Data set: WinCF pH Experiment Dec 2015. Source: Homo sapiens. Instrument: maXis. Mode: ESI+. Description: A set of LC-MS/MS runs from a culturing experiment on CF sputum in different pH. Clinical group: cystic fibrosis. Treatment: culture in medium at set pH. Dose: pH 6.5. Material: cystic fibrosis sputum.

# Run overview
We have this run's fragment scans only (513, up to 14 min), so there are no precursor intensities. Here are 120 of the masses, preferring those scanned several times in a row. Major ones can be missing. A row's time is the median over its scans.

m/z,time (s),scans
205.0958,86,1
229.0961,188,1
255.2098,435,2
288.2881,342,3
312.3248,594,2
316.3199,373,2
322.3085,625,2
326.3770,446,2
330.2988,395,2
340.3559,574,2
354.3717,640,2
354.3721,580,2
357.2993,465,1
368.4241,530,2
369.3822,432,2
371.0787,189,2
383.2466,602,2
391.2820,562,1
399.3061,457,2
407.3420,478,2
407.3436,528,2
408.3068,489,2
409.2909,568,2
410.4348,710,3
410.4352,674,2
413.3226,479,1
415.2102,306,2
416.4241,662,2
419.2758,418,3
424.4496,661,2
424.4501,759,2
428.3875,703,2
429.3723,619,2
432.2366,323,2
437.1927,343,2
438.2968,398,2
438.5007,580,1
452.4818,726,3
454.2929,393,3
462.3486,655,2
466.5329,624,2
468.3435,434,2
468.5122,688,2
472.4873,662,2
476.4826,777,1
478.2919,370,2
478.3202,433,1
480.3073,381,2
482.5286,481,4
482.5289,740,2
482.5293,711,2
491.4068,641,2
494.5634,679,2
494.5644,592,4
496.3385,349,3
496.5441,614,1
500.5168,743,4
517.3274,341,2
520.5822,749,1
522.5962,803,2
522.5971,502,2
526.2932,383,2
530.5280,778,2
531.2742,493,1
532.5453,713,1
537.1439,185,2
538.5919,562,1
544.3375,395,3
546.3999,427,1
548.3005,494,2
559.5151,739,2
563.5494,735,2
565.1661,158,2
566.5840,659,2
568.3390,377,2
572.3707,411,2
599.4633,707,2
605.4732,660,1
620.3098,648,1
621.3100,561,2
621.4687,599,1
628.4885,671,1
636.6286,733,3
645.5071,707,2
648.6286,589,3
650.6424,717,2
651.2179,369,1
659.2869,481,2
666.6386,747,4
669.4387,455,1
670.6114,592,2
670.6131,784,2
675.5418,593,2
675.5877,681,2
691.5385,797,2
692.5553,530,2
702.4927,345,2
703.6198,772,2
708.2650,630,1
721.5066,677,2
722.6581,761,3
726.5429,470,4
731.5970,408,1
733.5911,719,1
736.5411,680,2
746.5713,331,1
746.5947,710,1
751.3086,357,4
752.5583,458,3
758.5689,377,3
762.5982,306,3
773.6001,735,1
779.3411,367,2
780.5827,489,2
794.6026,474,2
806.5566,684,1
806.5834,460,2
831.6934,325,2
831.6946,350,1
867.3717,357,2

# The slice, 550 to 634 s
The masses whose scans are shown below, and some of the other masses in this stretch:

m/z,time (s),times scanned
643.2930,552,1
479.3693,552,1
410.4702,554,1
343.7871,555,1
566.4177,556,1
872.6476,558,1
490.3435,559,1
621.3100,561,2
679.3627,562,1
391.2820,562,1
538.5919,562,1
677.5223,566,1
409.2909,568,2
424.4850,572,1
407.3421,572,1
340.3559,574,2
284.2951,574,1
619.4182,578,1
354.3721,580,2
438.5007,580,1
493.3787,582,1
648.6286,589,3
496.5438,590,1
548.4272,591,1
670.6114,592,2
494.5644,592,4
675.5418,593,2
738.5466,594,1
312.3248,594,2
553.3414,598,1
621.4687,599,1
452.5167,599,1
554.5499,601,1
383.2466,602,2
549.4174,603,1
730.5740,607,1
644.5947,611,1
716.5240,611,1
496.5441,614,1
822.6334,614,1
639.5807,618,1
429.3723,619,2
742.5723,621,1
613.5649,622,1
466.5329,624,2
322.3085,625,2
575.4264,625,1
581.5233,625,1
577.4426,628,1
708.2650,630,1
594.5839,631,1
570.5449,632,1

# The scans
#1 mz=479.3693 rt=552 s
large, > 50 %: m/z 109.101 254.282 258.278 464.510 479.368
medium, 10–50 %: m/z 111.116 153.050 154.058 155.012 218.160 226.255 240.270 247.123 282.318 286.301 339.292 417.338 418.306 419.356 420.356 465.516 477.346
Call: Low-mass fragments fit 111.116 C8H15+, 109.101 C8H13+.

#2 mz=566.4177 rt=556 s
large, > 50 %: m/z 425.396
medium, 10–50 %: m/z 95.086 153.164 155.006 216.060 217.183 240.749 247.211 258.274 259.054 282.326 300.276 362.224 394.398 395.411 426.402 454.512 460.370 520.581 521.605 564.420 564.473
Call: LPE 24:0, C29H60NO7P, [M+H]+; lysophosphatidylethanolamine by its class-specific fragments.
Peaks: 95.086 C7H11+; 153.164 C11H21+; 217.183 C15H23N+•; 425.396 C27H53O3+

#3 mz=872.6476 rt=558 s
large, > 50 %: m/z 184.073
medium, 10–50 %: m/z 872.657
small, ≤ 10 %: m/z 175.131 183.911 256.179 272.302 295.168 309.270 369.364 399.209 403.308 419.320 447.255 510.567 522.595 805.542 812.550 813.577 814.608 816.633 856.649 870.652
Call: Ion formula probably C52H91NO7P+. Estimated probability 0.59. Likely class: Glycerophospholipids.
Peaks: 295.168 C20H23O2+; 522.595 C36H76N+; 813.577 C49H82O7P+; 814.608 C49H85NO6P+; 872.657 precursor

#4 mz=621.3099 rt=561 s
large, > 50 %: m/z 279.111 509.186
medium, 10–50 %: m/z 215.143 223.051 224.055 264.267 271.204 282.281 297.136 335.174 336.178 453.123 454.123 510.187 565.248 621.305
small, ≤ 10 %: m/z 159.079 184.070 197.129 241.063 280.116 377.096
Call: C33H51O7P2+; most likely C33H50O7P2 as [M+H]+. No structure assigned. Estimated probability 0.94.
Peaks: 159.079 C11H11O+; 197.129 C8H22O3P+; 215.143 C15H19O+; 223.051 C11H12O3P+; 271.204 C19H27O+; 297.136 C12H27O4P2+; 453.123 C21H27O7P2+; 509.186 C25H35O7P2+; 565.248 C29H43O7P2+; 621.305 precursor
Chance of each structure for C33H50O7P2 [M+H]+: CC(C)(C)c1ccc(OP2OCC3(CO2)COP(=O)(Oc2ccc(C(C)(C)C)cc2C(C)(C)C)OC3)c(C(C)(C)C)c1, p=45%; something else, p=55%

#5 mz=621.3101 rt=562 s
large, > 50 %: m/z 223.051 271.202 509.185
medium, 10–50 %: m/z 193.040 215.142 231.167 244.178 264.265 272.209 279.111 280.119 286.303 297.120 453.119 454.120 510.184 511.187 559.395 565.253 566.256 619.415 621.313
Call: C33H51O7P2+; most likely C33H50O7P2 as [M+H]+. No structure assigned. This scan alone may not settle the call. Estimated probability 0.92.
Peaks: 215.142 C15H19O+; 223.051 C11H12O3P+; 280.119 C15H21O3P+•; 453.119 C21H27O7P2+; 509.185 C25H35O7P2+; 566.256 C29H44O7P2+•; 621.313 precursor
Chance of each structure for C33H50O7P2 [M+H]+: CC(C)(C)c1ccc(OP2OCC3(CO2)COP(=O)(Oc2ccc(C(C)(C)C)cc2C(C)(C)C)OC3)c(C(C)(C)C)c1, p=40%; something else, p=60%

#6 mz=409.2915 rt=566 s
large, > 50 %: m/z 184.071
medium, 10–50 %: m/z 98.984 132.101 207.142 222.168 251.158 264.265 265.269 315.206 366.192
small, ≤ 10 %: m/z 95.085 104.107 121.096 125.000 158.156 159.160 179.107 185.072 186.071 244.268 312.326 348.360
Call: Low-mass fragments fit 159.160 C7H19N4+, 121.096 C4H13N2O2+, 104.107 C5H14NO+, 95.085 C7H11+.

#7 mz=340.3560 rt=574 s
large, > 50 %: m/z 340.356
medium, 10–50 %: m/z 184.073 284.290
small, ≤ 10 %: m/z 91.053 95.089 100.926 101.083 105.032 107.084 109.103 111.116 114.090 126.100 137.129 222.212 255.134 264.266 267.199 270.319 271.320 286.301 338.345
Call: Low-mass fragments fit 111.116 C8H15+.

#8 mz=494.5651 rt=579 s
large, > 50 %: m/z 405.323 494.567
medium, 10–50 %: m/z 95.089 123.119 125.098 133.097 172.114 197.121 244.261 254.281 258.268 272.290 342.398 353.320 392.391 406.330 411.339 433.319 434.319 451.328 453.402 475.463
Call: Ion formula probably C34H72N+. This scan alone may not settle the call. Some main peaks are unassigned, so the spectrum may be mixed.

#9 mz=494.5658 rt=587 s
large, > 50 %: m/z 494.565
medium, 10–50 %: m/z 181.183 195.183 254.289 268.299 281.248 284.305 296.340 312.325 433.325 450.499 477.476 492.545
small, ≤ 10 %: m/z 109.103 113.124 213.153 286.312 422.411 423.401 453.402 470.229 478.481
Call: Unknown.

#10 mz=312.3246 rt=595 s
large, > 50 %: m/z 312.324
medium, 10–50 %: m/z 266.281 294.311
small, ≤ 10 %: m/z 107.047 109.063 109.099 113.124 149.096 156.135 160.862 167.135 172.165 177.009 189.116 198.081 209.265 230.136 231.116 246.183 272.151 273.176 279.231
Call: Ion formula probably C20H42NO+.

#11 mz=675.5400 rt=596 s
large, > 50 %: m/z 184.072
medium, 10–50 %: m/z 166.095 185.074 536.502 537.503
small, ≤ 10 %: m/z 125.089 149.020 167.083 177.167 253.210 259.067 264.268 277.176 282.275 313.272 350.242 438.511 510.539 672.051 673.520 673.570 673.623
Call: SM 32:1;O2, C37H75N2O6P, [M+H]+; sphingomyelin by its class-specific fragments.
Peaks: 167.083 C6H16O3P+; 264.268 C18H34N+; 313.272 C19H37O3+; 350.242 C17H37NO4P+; 536.502 C34H66NO3+

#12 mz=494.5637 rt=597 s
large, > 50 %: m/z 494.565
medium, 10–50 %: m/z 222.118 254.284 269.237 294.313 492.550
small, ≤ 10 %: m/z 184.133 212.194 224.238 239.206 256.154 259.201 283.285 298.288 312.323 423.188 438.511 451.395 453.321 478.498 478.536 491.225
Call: Ion formula probably C34H72N+.

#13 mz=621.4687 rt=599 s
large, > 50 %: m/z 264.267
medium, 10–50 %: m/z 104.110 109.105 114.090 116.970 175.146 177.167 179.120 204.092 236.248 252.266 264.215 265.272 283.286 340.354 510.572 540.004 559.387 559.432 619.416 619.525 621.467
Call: Not annotated.

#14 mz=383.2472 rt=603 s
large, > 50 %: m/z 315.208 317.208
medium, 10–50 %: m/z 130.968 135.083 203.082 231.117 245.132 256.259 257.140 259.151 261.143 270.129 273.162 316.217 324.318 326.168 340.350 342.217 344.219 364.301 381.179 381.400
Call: Ion formula probably C27H31N2+. This scan alone may not settle the call. Some main peaks are unassigned, so the spectrum may be mixed.

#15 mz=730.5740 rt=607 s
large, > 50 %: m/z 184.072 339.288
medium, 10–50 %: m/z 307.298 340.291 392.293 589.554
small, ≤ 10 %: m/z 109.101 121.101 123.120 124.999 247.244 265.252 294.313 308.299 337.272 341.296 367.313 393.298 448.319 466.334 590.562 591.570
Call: Composition C41H81NO7P+; not identified further. Estimated probability 0.99. Likely class: Glycerophospholipids.
Peaks: 121.101 C9H13+; 307.298 C21H39O+; 337.272 C21H37O3+; 339.288 C21H39O3+; 589.554 C39H73O3+; 590.562 C35H77NO3P+; 591.570 C39H75O3+

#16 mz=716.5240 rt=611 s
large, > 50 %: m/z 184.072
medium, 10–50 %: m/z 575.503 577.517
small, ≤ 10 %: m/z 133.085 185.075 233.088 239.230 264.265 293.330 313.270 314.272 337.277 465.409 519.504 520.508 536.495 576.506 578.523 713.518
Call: Composition C39H75NO8P+; not identified further. Estimated probability 1.00.
Peaks: 575.503 C37H67O4+; 577.517 C37H69O4+

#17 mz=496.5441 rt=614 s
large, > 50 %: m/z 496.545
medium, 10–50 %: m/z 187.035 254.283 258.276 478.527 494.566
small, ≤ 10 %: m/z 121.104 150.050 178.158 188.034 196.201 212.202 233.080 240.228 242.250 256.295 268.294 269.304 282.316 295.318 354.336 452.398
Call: Ion formula probably C33H70NO+. This scan alone may not settle the call.

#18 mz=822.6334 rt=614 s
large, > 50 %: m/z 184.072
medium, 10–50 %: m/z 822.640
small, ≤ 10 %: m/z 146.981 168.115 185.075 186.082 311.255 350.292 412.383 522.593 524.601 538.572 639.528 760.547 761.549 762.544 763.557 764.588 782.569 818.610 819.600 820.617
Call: Ion formula probably C48H89NO7P+. The call may need more than this one scan. Estimated probability 0.50.
Peaks: 522.593 C36H76N+; 763.557 C45H80O7P+; 764.588 C45H83NO6P+; 822.640 precursor

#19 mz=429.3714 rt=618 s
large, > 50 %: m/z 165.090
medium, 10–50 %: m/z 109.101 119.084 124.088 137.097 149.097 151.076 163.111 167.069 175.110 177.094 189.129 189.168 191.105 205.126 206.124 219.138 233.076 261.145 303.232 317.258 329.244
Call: Ion formula probably C29H49O2+.

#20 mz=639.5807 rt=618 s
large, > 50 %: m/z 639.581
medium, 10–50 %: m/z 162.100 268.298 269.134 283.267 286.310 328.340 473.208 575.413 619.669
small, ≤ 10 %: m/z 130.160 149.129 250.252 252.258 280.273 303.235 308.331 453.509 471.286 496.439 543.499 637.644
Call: Low-mass fragments fit 130.160 C8H20N+.

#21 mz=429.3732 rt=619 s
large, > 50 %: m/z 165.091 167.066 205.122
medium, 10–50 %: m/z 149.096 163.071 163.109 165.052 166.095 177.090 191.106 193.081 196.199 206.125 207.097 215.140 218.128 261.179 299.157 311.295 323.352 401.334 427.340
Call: Ion formula probably C29H49O2+. This scan alone may not settle the call. Some main peaks are unassigned, so the spectrum may be mixed.

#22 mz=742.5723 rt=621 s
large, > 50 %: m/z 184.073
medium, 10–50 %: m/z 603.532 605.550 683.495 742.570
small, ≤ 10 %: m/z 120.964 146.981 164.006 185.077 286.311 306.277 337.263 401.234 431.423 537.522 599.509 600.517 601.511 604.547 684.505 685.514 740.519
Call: C42H81NO7P+; most likely C42H80NO7P as [M+H]+. No structure assigned. Estimated probability 0.84. Likely class: Glycerophospholipids.
Peaks: 537.522 C35H69O3+; 603.532 C39H71O4+; 605.550 C39H73O4+; 683.495 C39H72O7P+; 742.570 precursor

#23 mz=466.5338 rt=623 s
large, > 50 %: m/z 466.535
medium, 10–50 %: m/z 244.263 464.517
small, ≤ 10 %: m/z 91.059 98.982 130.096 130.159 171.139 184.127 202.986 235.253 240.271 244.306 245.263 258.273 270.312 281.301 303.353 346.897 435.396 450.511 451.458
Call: Ion formula probably C32H68N+. This scan alone may not settle the call.

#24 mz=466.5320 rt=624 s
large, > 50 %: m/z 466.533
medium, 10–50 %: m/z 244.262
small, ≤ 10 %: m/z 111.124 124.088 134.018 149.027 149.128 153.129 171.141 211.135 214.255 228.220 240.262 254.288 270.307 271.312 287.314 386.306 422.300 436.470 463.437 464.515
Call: Ion formula probably C32H68N+.

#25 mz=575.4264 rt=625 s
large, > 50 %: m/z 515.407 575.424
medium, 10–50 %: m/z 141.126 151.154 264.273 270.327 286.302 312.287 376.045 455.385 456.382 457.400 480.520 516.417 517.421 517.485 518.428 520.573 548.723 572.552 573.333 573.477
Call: Mass differences fit C2H4O2 to 515.407.

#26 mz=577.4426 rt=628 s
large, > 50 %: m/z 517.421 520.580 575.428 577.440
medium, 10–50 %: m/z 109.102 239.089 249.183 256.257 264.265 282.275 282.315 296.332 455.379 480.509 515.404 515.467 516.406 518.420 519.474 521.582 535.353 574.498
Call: Ion formula probably C35H61O6+. This scan alone may not settle the call. Some main peaks are unassigned, so the spectrum may be mixed.

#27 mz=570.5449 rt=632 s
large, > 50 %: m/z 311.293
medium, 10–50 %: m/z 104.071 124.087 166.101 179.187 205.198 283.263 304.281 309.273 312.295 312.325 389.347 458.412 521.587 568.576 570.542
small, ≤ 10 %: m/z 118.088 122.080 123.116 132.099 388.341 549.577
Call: Low-mass fragments fit 122.080 C4H12NO3+, 104.071 C4H10NO2+.

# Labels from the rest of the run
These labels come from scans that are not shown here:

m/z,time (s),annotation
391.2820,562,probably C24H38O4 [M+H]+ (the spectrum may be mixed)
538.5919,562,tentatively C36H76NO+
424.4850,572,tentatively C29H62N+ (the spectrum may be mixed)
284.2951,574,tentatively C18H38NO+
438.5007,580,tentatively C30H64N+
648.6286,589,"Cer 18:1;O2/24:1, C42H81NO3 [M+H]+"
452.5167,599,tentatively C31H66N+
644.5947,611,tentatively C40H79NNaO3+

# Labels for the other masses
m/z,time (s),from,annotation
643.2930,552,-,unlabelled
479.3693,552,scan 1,unlabelled
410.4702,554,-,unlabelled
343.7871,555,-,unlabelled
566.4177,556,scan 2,"LPE 24:0, C29H60NO7P [M+H]+"
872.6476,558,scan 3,tentatively C52H91NO7P+
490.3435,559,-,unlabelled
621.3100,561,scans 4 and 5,probably C33H50O7P2 [M+H]+
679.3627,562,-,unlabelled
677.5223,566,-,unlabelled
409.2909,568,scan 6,unlabelled
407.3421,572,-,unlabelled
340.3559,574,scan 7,unlabelled
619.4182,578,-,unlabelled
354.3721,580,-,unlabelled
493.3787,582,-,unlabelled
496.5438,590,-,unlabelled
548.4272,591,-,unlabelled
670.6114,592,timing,probably [M+Na]+ of the molecule that gives 648.6286 (Cer 18:1;O2/24:1)
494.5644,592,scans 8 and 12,tentatively C34H72N+ (the spectrum may be mixed)
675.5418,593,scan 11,"SM 32:1;O2, C37H75N2O6P [M+H]+"
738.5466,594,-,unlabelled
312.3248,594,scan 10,tentatively C20H42NO+
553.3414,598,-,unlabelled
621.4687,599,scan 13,unlabelled
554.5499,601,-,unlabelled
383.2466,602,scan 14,tentatively C27H31N2+ (the spectrum may be mixed)
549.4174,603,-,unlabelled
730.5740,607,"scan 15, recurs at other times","C41H81NO7P+ (perhaps background, or a peak's tail)"
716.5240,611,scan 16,C39H75NO8P+
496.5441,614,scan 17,tentatively C33H70NO+
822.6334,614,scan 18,tentatively C48H89NO7P+
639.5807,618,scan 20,unlabelled
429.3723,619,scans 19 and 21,tentatively C29H49O2+
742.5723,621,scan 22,probably C42H80NO7P [M+H]+
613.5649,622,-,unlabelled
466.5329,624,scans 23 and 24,tentatively C32H68N+
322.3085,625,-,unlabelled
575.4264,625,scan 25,unlabelled
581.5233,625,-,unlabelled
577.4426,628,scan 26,tentatively C35H61O6+ (the spectrum may be mixed)
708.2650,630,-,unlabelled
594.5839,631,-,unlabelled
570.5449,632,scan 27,unlabelled

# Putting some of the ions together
- At 589 s, 2 masses probably come from one molecule, Cer 18:1;O2/24:1 (C42H81NO3): 648.6286 [M+H]+ and 670.6114 [M+Na]+.